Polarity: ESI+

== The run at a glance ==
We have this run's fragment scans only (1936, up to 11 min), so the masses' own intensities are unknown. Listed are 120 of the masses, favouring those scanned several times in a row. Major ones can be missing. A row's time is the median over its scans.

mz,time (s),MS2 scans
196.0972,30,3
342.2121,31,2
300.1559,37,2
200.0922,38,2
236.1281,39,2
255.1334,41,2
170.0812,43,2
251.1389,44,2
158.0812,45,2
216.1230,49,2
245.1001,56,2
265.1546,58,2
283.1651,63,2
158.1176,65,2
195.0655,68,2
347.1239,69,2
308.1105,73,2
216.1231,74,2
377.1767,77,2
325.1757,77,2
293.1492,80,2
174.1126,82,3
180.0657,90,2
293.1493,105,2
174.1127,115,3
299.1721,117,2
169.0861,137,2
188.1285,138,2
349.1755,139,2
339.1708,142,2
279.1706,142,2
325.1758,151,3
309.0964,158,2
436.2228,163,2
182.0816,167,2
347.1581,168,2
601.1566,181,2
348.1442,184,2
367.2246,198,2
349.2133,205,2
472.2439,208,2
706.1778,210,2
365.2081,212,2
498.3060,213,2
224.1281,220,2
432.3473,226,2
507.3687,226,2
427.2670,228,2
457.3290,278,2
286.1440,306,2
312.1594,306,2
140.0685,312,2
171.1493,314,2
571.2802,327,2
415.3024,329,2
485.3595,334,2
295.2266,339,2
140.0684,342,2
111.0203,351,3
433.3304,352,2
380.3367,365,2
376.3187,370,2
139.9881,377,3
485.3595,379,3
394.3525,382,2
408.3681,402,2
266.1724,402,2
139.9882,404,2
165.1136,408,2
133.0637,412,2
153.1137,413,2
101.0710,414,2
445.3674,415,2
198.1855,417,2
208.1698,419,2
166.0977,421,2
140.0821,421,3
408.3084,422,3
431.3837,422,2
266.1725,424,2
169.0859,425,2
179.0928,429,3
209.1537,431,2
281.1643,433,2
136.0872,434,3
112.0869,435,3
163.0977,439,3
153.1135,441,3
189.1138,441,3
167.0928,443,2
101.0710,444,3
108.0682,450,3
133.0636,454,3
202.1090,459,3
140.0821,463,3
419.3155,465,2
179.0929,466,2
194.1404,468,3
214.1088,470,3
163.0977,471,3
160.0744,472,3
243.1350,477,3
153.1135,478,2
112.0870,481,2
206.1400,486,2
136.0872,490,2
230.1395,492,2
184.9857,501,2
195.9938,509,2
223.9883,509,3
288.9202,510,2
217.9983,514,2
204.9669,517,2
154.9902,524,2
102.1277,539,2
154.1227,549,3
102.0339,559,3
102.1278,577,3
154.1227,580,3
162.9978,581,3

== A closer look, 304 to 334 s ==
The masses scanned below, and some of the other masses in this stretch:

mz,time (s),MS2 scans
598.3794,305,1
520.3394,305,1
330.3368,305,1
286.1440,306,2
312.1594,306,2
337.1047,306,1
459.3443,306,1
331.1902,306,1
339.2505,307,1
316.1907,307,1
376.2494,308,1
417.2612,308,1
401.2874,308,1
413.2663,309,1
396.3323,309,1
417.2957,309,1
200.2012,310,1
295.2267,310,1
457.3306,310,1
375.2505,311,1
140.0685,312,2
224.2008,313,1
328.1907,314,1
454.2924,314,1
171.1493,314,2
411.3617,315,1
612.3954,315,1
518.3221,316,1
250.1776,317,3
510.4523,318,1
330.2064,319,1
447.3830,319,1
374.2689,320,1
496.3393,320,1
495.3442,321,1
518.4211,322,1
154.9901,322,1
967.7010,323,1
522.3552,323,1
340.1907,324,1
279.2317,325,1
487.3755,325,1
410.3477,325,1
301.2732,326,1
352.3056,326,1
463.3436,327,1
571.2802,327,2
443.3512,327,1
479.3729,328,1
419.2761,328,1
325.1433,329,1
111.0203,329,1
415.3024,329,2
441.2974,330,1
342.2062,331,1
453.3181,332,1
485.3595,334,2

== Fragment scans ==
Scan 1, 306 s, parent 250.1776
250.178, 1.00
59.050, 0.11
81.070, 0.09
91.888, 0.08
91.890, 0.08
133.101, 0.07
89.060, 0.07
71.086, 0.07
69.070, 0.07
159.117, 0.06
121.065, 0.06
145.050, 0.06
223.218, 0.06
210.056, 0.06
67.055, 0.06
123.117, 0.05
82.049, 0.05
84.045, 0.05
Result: Composition C13H25NNaO2+; not identified further. Another ion of the same compound would help confirm this. Confidence 0.96.
Peak assignments:
- 59.050 C3H7O+
- 67.055 C5H7+
- 69.070 C5H9+
- 71.086 C5H11+
- 81.070 C6H9+
- 84.045 C4H6NO+
- 121.065 C8H9O+
- 123.117 C9H15+
- 133.101 C10H13+
- 159.117 C12H15+
- 250.178 C13H25NNaO2+ (precursor)

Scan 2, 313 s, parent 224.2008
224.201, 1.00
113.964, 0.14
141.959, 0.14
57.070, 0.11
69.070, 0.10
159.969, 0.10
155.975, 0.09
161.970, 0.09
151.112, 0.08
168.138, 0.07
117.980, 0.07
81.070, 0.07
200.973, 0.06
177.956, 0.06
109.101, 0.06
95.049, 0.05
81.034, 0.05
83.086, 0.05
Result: Composition C14H26NO+; not identified further.

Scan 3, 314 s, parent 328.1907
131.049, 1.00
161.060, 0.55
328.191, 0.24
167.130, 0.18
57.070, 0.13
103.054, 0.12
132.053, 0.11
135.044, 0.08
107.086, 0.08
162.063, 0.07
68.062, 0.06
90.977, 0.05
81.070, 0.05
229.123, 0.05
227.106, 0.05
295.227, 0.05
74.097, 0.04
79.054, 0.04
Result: Composition C20H26NO3+; not identified further. Confidence 1.00. Class: Benzodioxoles.
Peak assignments:
- 57.070 C4H9+
- 74.097 C4H12N+
- 81.070 C6H9+
- 103.054 C8H7+
- 107.086 C8H11+
- 131.049 C9H7O+
- 135.044 C8H7O2+
- 161.060 C10H9O2+
- 227.106 C15H15O2+
- 229.123 C15H17O2+ (C5H9NO lost)
- 328.191 C20H26NO3+ (precursor)

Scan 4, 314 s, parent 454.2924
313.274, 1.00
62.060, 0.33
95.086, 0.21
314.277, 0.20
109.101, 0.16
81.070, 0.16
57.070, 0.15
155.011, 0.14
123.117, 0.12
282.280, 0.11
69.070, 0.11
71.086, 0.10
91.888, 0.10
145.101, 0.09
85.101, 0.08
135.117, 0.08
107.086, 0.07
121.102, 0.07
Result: lysophosphatidylethanolamine; LPE 16:0; C21H44NO7P; [M+H]+.
Peak assignments:
- 57.070 C4H9+
- 62.060 C2H8NO+
- 69.070 C5H9+
- 71.086 C5H11+
- 81.070 C6H9+
- 85.101 C6H13+
- 95.086 C7H11+
- 107.086 C8H11+
- 109.101 C8H13+
- 121.102 C9H13+
- 123.117 C9H15+
- 135.117 C10H15+
- 145.101 C11H13+
- 155.011 C3H8O5P+
- 282.280 C18H36NO+
- 313.274 C19H37O3+

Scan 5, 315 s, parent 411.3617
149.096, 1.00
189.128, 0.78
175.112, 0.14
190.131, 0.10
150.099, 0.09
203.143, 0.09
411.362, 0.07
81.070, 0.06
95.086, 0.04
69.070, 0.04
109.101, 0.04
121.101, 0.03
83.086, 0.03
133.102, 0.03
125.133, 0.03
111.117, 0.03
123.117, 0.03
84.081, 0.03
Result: [M+H]+ of C29H46O; a weak lead is CC(C)=CCCC(C)CCCC(C)=CCCC1(C)CCc2cc(C)c(C)c(C)c2O1 or something close to it. Confidence 0.51. Class: Prenol lipids.
Structure candidates, most likely first:
- 0.09 CC(C)=CCCC(C)CCCC(C)=CCCC1(C)CCc2cc(C)c(C)c(C)c2O1 as [M+H]+
- 0.06 CC(C)=CCCC(C)CCCC(C)CCCC1(C)CCc2c(C)c(O)c(C)c(C)c2O1 as [M+H-H2O]+
- 0.03 CC(C)=CCCC(C)CCCC(C)=CCCC1(C)CCc2c(C)cc(C)c(C)c2O1 as [M+H]+ (in silico)
- 0.82 not listed
Peak assignments:
- 69.070 C5H9+
- 81.070 C6H9+
- 95.086 C7H11+
- 149.096 C10H13O+
- 175.112 C12H15O+
- 189.128 C13H17O+
- 203.143 C14H19O+
- 411.362 C29H47O+ (precursor)

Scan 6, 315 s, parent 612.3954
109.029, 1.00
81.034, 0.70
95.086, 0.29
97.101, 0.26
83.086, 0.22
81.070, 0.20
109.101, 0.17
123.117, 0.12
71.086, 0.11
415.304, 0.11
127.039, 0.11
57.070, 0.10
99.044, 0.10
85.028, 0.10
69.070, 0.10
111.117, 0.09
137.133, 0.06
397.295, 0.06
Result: Likely formula C29H54O12 ([M+NH4]+, ion C29H58NO12+). Confidence 0.99.
Peak assignments:
- 57.070 C4H9+
- 69.070 C5H9+
- 71.086 C5H11+
- 81.034 C5H5O+
- 81.070 C6H9+
- 83.086 C6H11+
- 85.028 C4H5O2+
- 95.086 C7H11+
- 97.101 C7H13+
- 99.044 C5H7O2+
- 109.029 C6H5O2+
- 109.101 C8H13+
- 111.117 C8H15+
- 123.117 C9H15+
- 127.039 C6H7O3+
- 137.133 C10H17+
- 415.304 C23H43O6+

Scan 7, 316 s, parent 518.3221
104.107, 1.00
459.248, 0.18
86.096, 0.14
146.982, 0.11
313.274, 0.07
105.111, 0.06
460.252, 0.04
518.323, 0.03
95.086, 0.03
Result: C24H50NO7P, seen as [M+Na]+: LPC 16:0. Compound class: lysophosphatidylcholine.
Peak assignments:
- 86.096 C5H12N+
- 95.086 C7H11+
- 104.107 C5H14NO+
- 146.982 C2H5NaO4P+
- 313.274 C19H37O3+
- 459.248 C21H41NaO7P+ (C3H9N lost)
- 518.323 C24H50NNaO7P+ (precursor)

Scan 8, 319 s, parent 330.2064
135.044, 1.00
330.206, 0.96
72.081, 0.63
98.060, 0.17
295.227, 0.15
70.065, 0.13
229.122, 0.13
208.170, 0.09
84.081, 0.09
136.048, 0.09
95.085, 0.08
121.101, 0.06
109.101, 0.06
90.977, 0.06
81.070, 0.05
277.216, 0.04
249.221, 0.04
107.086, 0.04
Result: [M+H]+ of C20H27NO3; best candidate, uncertain: Piperamide-C9:1, O=C(CCCCCCC=Cc1ccc2c(c1)OCO2)N1CCCC1. Confidence 0.64. Class: Benzodioxoles.
Structure candidates for C20H27NO3 [M+H]+, most likely first:
- 0.64 Piperamide-C9:1, O=C(CCCCCCC=Cc1ccc2c(c1)OCO2)N1CCCC1
- 0.36 not listed
Peak assignments:
- 70.065 C4H8N+
- 72.081 C4H10N+
- 81.070 C6H9+
- 84.081 C5H10N+
- 95.085 C7H11+
- 98.060 C5H8NO+
- 109.101 C8H13+
- 121.101 C9H13+
- 135.044 C8H7O2+
- 208.170 C13H22NO+
- 229.122 C15H17O2+
- 330.206 C20H28NO3+ (precursor)

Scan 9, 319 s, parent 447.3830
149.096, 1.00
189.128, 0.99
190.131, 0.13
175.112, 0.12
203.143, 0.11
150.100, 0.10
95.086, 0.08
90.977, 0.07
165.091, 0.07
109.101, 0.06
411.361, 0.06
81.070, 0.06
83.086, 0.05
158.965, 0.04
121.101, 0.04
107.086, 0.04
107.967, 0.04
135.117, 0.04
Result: Likely formula C29H50O3 ([M+H]+, ion C29H51O3+). Confidence 0.81. Class: Prenol lipids.
Peak assignments:
- 81.070 C6H9+
- 83.086 C6H11+
- 95.086 C7H11+
- 107.086 C8H11+
- 109.101 C8H13+
- 121.101 C9H13+
- 135.117 C10H15+
- 149.096 C10H13O+
- 165.091 C10H13O2+
- 175.112 C12H15O+
- 189.128 C13H17O+
- 203.143 C14H19O+
- 411.361 C29H47O+ (2 H2O lost)

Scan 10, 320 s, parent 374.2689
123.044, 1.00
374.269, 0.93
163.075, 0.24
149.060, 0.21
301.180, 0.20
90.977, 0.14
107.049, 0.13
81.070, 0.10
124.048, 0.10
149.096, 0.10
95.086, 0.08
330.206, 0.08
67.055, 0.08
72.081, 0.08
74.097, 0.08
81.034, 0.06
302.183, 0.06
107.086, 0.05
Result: Composition C23H36NO3+; not identified further. Confidence 1.00. Class: Phenols.
Peak assignments:
- 67.055 C5H7+
- 72.081 C4H10N+
- 74.097 C4H12N+
- 81.034 C5H5O+
- 81.070 C6H9+
- 95.086 C7H11+
- 107.049 C7H7O+
- 107.086 C8H11+
- 123.044 C7H7O2+
- 149.060 C9H9O2+
- 149.096 C10H13O+
- 163.075 C10H11O2+
- 301.180 C19H25O3+ (C4H11N lost)
- 330.206 C20H28NO3+ (C3H8 lost)
- 374.269 C23H36NO3+ (precursor)

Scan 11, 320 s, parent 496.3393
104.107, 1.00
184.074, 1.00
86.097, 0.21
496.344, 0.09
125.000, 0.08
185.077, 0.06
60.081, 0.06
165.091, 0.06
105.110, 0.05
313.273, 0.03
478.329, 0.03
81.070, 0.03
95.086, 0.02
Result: Appears at about the same time as scan 7, and the two masses fit one molecule, C24H50NO7P, as [M+Na]+ there and [M+H]+ here. LPC 16:0, C24H50NO7P, [M+H]+; lysophosphatidylcholine by its class-specific fragments.
Peak assignments:
- 60.081 C3H10N+
- 86.097 C5H12N+
- 104.107 C5H14NO+
- 125.000 C2H6O4P+
- 165.091 C10H13O2+
- 184.074 C5H15NO4P+
- 496.344 C24H51NO7P+ (precursor)

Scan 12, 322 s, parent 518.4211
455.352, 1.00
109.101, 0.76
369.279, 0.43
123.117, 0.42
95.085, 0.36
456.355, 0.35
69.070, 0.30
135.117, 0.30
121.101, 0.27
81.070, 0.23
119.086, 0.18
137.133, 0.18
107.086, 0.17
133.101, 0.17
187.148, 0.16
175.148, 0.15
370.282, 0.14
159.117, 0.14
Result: Likely formula C32H52O4 ([M+NH4]+, ion C32H56NO4+). Confidence 0.97.
Peak assignments:
- 69.070 C5H9+
- 81.070 C6H9+
- 95.085 C7H11+
- 107.086 C8H11+
- 109.101 C8H13+
- 119.086 C9H11+
- 121.101 C9H13+
- 123.117 C9H15+
- 133.101 C10H13+
- 135.117 C10H15+
- 137.133 C10H17+
- 159.117 C12H15+
- 175.148 C13H19+
- 187.148 C14H19+
- 455.352 C30H47O3+

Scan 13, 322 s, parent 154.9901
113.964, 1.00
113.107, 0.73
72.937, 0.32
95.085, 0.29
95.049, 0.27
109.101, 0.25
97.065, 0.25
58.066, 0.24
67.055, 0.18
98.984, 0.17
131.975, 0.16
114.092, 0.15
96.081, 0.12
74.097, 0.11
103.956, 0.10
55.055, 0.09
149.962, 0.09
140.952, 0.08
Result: Reads as iron adduct ion (FeC4H7N2O+). Confidence 0.94.

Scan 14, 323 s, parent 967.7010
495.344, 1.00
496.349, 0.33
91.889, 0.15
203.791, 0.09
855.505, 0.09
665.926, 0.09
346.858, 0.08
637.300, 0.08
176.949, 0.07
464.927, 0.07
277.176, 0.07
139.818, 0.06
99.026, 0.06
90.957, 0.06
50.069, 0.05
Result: Ion formula probably C60H96NaO8+. Confidence 0.61.
Peak assignments:
- 495.344 C30H48NaO4+

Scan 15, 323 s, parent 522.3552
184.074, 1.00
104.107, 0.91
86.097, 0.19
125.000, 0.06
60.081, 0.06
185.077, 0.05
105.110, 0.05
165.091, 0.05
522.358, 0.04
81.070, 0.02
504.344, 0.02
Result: Lipid: LPC 18:1 (C26H52NO7P, [M+H]+).
Peak assignments:
- 60.081 C3H10N+
- 86.097 C5H12N+
- 104.107 C5H14NO+
- 125.000 C2H6O4P+
- 165.091 C10H13O2+
- 184.074 C5H15NO4P+
- 522.358 C26H53NO7P+ (precursor)

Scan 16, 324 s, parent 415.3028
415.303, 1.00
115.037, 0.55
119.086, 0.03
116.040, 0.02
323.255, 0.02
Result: Likely formula C21H44O6 ([M+Na]+, ion C21H44NaO6+). Another ion of the same compound would help confirm this. Confidence 0.89.
Peak assignments:
- 115.037 C3H8NaO3+
- 119.086 C9H11+
- 415.303 C21H44NaO6+ (precursor)

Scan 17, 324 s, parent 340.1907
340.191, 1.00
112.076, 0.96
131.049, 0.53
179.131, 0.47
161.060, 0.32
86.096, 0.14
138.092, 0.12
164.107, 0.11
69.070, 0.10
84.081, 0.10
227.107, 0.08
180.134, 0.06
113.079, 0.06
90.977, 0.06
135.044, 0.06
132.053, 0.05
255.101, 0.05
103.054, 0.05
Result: Composition C21H26NO3+; not identified further. Confidence 0.99. Class: Benzodioxoles.
Peak assignments:
- 69.070 C5H9+
- 84.081 C5H10N+
- 86.096 C5H12N+
- 103.054 C8H7+
- 112.076 C6H10NO+
- 131.049 C9H7O+
- 135.044 C8H7O2+
- 138.092 C8H12NO+
- 161.060 C10H9O2+
- 164.107 C10H14NO+
- 179.131 C11H17NO+•
- 227.107 C15H15O2+
- 255.101 C16H15O3+ (C5H11N lost)
- 340.191 C21H26NO3+ (precursor)

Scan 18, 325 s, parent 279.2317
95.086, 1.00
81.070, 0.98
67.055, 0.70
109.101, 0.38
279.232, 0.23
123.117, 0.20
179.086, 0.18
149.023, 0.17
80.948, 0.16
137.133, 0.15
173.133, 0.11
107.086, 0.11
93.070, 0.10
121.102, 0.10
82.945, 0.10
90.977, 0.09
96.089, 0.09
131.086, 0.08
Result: A weak lead: FA 18:2;O, C18H32O3, [M+H-H2O]+. Confidence 0.54.
Peak assignments:
- 67.055 C5H7+
- 81.070 C6H9+
- 93.070 C7H9+
- 95.086 C7H11+
- 107.086 C8H11+
- 109.101 C8H13+
- 121.102 C9H13+
- 123.117 C9H15+
- 131.086 C10H11+
- 137.133 C10H17+
- 279.232 C18H31O2+ (precursor)

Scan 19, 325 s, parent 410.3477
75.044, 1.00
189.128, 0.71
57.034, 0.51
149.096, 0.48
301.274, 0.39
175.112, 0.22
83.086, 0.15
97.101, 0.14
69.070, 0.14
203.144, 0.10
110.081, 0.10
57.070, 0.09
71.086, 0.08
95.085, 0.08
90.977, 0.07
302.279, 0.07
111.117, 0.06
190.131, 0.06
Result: Elutes with scan 16, and the two masses fit one molecule, C21H44O6, as [M+Na]+ there and [M+NH4]+ here. [M+NH4]+ of C21H44O6; a weak lead is 3-[2-[2-(2-dodecoxyethoxy)ethoxy]ethoxy]propane-1,2-diol, CCCCCCCCCCCCOCCOCCOCCOCC(O)CO or something close to it. Confidence 0.51.
Peak assignments:
- 57.034 C3H5O+
- 57.070 C4H9+
- 69.070 C5H9+
- 71.086 C5H11+
- 75.044 C3H7O2+
- 83.086 C6H11+
- 95.085 C7H11+
- 97.101 C7H13+
- 111.117 C8H15+
- 149.096 C10H13O+
- 175.112 C12H15O+
- 189.128 C13H17O+
- 203.144 C14H19O+
- 301.274 C18H37O3+

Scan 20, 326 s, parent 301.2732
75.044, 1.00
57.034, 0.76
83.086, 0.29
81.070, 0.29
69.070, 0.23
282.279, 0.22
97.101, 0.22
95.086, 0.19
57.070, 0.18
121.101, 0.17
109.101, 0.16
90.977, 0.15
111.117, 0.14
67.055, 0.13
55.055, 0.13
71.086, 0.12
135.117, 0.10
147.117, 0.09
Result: Likely formula C18H36O3 ([M+H]+, ion C18H37O3+). Confidence 0.93.
Peak assignments:
- 55.055 C4H7+
- 57.034 C3H5O+
- 57.070 C4H9+
- 67.055 C5H7+
- 69.070 C5H9+
- 71.086 C5H11+
- 75.044 C3H7O2+
- 81.070 C6H9+
- 83.086 C6H11+
- 95.086 C7H11+
- 97.101 C7H13+
- 109.101 C8H13+
- 111.117 C8H15+
- 121.101 C9H13+
- 135.117 C10H15+
- 147.117 C11H15+

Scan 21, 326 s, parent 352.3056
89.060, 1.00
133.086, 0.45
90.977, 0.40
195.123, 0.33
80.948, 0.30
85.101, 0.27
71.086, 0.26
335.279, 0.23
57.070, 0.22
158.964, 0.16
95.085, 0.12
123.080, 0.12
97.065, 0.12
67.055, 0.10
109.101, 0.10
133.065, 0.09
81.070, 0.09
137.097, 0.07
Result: [M+NH4]+ of C18H38O5; a weak lead is 2-[2-[2-(2-decoxyethoxy)ethoxy]ethoxy]ethanol, CCCCCCCCCCOCCOCCOCCOCCO or something close to it. Confidence 0.59. Class: Organooxygen compounds.
Peak assignments:
- 57.070 C4H9+
- 67.055 C5H7+
- 71.086 C5H11+
- 81.070 C6H9+
- 85.101 C6H13+
- 95.085 C7H11+
- 97.065 C6H9O+
- 109.101 C8H13+
- 123.080 C8H11O+
- 137.097 C9H13O+
- 195.123 C8H19O5+
- 335.279 C18H39O5+ (NH3 lost)

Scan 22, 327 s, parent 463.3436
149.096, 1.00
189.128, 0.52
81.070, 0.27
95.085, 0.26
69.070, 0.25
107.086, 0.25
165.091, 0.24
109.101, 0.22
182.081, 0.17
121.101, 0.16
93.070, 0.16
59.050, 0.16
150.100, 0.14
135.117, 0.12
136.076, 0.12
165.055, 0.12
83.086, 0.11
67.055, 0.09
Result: By mass alone: 149.096 C10H13O+, 136.076 C8H10NO+, 135.117 C10H15+, 121.101 C9H13+, 109.101 C8H13+, 107.086 C8H11+, 95.085 C7H11+, 93.070 C7H9+, 83.086 C6H11+, 81.070 C6H9+, 69.070 C5H9+, 67.055 C5H7+, 59.050 C3H7O+. No confident formula. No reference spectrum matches. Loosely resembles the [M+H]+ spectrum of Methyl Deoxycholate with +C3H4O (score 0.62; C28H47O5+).

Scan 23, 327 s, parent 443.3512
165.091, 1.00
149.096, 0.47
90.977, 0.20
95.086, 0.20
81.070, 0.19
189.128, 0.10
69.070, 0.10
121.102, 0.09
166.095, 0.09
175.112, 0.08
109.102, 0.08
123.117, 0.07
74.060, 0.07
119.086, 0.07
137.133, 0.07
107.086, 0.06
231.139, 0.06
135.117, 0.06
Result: Composition C29H47O3+; not identified further. Confidence 1.00. Class: Prenol lipids.
Structure candidates, most likely first:
- 0.14 CC(C)=CCCC(C)=CCCC(C)=CCCC(C)(O)CCc1c(C)c(O)c(C)c(C)c1O as [M+H]+
- 0.11 CC(C)=CCCC(C)=CCCC(C)=CCCC(C)(O)CCc1c(C)c(C)c(O)c(O)c1C as [M+H]+
- 0.07 13'-carboxy-alpha-tocopherol, Cc1c(C)c2c(c(C)c1O)CCC(C)(CCCC(C)CCCC(C)CCCC(C)C(=O)O)O2 as [M+H-H2O]+
- 0.05 CCC(C)=CCCC(C)=CCCC(C)=CCC(C)(O)CCc1c(C)c(O)c(C)c(C)c1O as [M+H]+
- 0.63 not listed
Peak assignments:
- 69.070 C5H9+
- 81.070 C6H9+
- 95.086 C7H11+
- 107.086 C8H11+
- 109.102 C8H13+
- 119.086 C9H11+
- 121.102 C9H13+
- 123.117 C9H15+
- 135.117 C10H15+
- 137.133 C10H17+
- 149.096 C10H13O+
- 165.091 C10H13O2+
- 175.112 C12H15O+
- 189.128 C13H17O+
- 231.139 C15H19O2+

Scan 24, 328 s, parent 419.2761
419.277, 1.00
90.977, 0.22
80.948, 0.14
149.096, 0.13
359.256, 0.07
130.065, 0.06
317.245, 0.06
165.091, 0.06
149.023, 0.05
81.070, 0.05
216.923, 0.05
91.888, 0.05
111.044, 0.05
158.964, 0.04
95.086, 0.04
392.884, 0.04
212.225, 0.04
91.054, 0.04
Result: Ion formula probably C23H40NaO5+. A better scan would help confirm this.

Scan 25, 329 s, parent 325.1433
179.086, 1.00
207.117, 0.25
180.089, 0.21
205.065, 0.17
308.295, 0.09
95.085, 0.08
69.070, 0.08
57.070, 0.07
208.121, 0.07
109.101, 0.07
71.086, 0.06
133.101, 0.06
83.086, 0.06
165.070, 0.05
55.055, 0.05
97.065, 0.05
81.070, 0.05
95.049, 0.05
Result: Likely formula C20H20O4 ([M+H]+, ion C20H21O4+). Confidence 0.96.
Peak assignments:
- 55.055 C4H7+
- 57.070 C4H9+
- 69.070 C5H9+
- 71.086 C5H11+
- 81.070 C6H9+
- 83.086 C6H11+
- 95.049 C6H7O+
- 95.085 C7H11+
- 97.065 C6H9O+
- 109.101 C8H13+
- 133.101 C10H13+
- 165.070 C13H9+
- 179.086 C14H11+
- 205.065 C15H9O+
- 207.117 C16H15+

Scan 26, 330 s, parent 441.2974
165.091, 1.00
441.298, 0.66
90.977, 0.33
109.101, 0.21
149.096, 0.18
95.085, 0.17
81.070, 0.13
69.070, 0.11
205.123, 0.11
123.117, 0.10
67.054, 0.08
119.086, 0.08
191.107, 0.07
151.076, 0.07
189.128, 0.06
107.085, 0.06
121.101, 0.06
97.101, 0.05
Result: Ion formula probably C26H42NaO4+. Confidence 0.51.
Structure candidates for C26H42O4 [M+Na]+, most likely first:
- 0.29 11'-Carboxy-alpha-chromanol, Cc1c(C)c2c(c(C)c1O)CCC(C)(CCCC(C)CCCC(C)CCC(=O)O)O2
- 0.11 Cc1c(C)c2c(c(C)c1OCOCO)CCC(C)(C=CCC(C)CCCC(C)C)O2
- 0.60 not listed
Peak assignments:
- 67.054 C5H7+
- 69.070 C5H9+
- 81.070 C6H9+
- 95.085 C7H11+
- 97.101 C7H13+
- 107.085 C8H11+
- 109.101 C8H13+
- 119.086 C9H11+
- 121.101 C9H13+
- 123.117 C9H15+
- 149.096 C10H13O+
- 151.076 C9H11O2+
- 165.091 C10H13O2+
- 189.128 C13H17O+
- 191.107 C12H15O2+
- 205.123 C13H17O2+
- 441.298 C26H42NaO4+ (precursor)

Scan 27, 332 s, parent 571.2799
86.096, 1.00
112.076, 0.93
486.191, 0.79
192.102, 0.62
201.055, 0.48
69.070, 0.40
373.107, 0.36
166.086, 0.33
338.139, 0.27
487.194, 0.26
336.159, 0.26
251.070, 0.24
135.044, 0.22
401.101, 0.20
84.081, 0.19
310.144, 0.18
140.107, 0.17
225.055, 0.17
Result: Likely formula C34H38N2O6 ([M+H]+, ion C34H39N2O6+). Confidence 0.98. Class: Benzodioxoles.
Structure candidates for C34H38N2O6 [M+H]+, most likely first:
- 0.14 O=C(C1C=CC(c2ccc3c(c2)OCO3)C(C=Cc2ccc3c(c2)OCO3)C1C(=O)N1CCCCC1)N1CCCCC1
- 0.05 O=C(C1C=CC(c2ccc3c(c2)OCO3)C(C(=O)N2CCCCC2)C1C=Cc1ccc2c(c1)OCO2)N1CCCCC1
- 0.03 O=C(C=CC1C(C(=O)N2CCCCC2)C(C=Cc2ccc3c(c2)OCO3)C1c1ccc2c(c1)OCO2)N1CCCCC1
- 0.03 O=C(C=CC1C(C(=O)N2CCCCC2)C=CC(c2ccc3c(c2)OCO3)C1c1ccc2c(c1)OCO2)N1CCCCC1
- 0.75 not listed
Peak assignments:
- 69.070 C5H9+
- 84.081 C5H10N+
- 86.096 C5H12N+
- 112.076 C6H10NO+
- 135.044 C8H7O2+
- 140.107 C8H14NO+
- 166.086 C9H12NO2+
- 192.102 C11H14NO2+
- 201.055 C12H9O3+
- 225.055 C14H9O3+
- 251.070 C16H11O3+
- 310.144 C19H20NO3+
- 336.159 C21H22NO3+
- 338.139 C20H20NO4+
- 373.107 C23H17O5+
- 401.101 C24H17O6+
- 486.191 C29H28NO6+ (C5H11N lost)

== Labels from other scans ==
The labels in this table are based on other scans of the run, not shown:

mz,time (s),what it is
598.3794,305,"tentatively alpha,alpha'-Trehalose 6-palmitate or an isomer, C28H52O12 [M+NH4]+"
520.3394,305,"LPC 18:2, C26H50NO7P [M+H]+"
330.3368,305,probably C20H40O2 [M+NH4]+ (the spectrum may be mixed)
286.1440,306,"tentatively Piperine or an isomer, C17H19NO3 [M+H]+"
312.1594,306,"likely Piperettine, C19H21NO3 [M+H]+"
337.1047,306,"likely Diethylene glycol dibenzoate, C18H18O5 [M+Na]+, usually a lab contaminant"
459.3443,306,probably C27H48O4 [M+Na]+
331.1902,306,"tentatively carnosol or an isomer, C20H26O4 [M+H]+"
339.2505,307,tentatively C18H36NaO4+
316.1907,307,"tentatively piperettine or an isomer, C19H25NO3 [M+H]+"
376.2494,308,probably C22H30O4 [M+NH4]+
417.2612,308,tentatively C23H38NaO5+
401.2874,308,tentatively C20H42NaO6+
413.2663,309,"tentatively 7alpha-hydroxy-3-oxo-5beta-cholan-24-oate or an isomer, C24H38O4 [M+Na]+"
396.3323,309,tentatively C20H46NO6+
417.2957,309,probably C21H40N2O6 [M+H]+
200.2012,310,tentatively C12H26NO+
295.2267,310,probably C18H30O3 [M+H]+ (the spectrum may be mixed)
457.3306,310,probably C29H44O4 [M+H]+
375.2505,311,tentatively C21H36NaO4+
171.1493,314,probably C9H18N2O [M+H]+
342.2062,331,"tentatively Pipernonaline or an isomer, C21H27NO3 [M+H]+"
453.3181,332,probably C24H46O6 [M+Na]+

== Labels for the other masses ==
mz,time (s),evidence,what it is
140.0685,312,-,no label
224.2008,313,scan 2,probably C14H26NO+
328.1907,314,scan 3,C20H26NO3+
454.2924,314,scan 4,"LPE 16:0, C21H44NO7P [M+H]+"
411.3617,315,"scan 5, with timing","tentatively CC(C)=CCCC(C)CCCC(C)=CCCC1(C)CCc2cc(C)c(C)c(C)c2O1 or an isomer, C29H46O [M+H]+, though it may just be [M+H-2H2O]+ of the molecule that gives 447.3830 (C29H50O3)"
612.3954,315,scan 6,probably C29H54O12 [M+NH4]+
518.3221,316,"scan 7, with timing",probably [M+Na]+ of the molecule that gives 496.3393 (LPC 16:0)
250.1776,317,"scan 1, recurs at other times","probably C13H25NNaO2+ (perhaps background, or a peak's tail)"
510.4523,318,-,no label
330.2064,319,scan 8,"tentatively Piperamide-C9:1, C20H27NO3 [M+H]+"
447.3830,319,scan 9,probably C29H50O3 [M+H]+
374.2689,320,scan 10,C23H36NO3+
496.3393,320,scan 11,"LPC 16:0, C24H50NO7P [M+H]+"
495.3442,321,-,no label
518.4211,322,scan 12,probably C32H52O4 [M+NH4]+
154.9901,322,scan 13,probably an iron adduct ion
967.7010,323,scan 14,tentatively C60H96NaO8+
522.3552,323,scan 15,"LPC 18:1, C26H52NO7P [M+H]+"
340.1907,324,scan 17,C21H26NO3+
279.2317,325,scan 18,"tentatively FA 18:2;O, C18H32O3 [M+H-H2O]+"
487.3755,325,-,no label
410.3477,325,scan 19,"tentatively 3-[2-[2-(2-dodecoxyethoxy)ethoxy]ethoxy]propane-1,2-diol or an isomer, C21H44O6 [M+NH4]+, usually a lab contaminant"
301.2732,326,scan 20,probably C18H36O3 [M+H]+
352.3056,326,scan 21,"tentatively 2-[2-[2-(2-decoxyethoxy)ethoxy]ethoxy]ethanol or an isomer, C18H38O5 [M+NH4]+, usually a lab contaminant"
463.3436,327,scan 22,no label
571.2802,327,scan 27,probably C34H38N2O6 [M+H]+
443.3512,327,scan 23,C29H47O3+
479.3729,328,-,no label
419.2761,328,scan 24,tentatively C23H40NaO5+
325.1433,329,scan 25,probably C20H20O4 [M+H]+
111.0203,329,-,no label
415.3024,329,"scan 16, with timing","probably [M+Na]+ of the molecule that gives 410.3477 (C21H44O6), usually a lab contaminant"
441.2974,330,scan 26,tentatively C26H42NaO4+
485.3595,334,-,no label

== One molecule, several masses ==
- At 320 s, 2 masses probably come from one molecule, LPC 16:0 (C24H50NO7P): 496.3393 [M+H]+ and 518.3221 [M+Na]+.
- At 325 s, 2 masses probably come from one molecule, tentatively 3-[2-[2-(2-dodecoxyethoxy)ethoxy]ethoxy]propane-1,2-diol or an isomer (C21H44O6), usually a lab contaminant: 410.3477 [M+NH4]+ and 415.3024 [M+Na]+.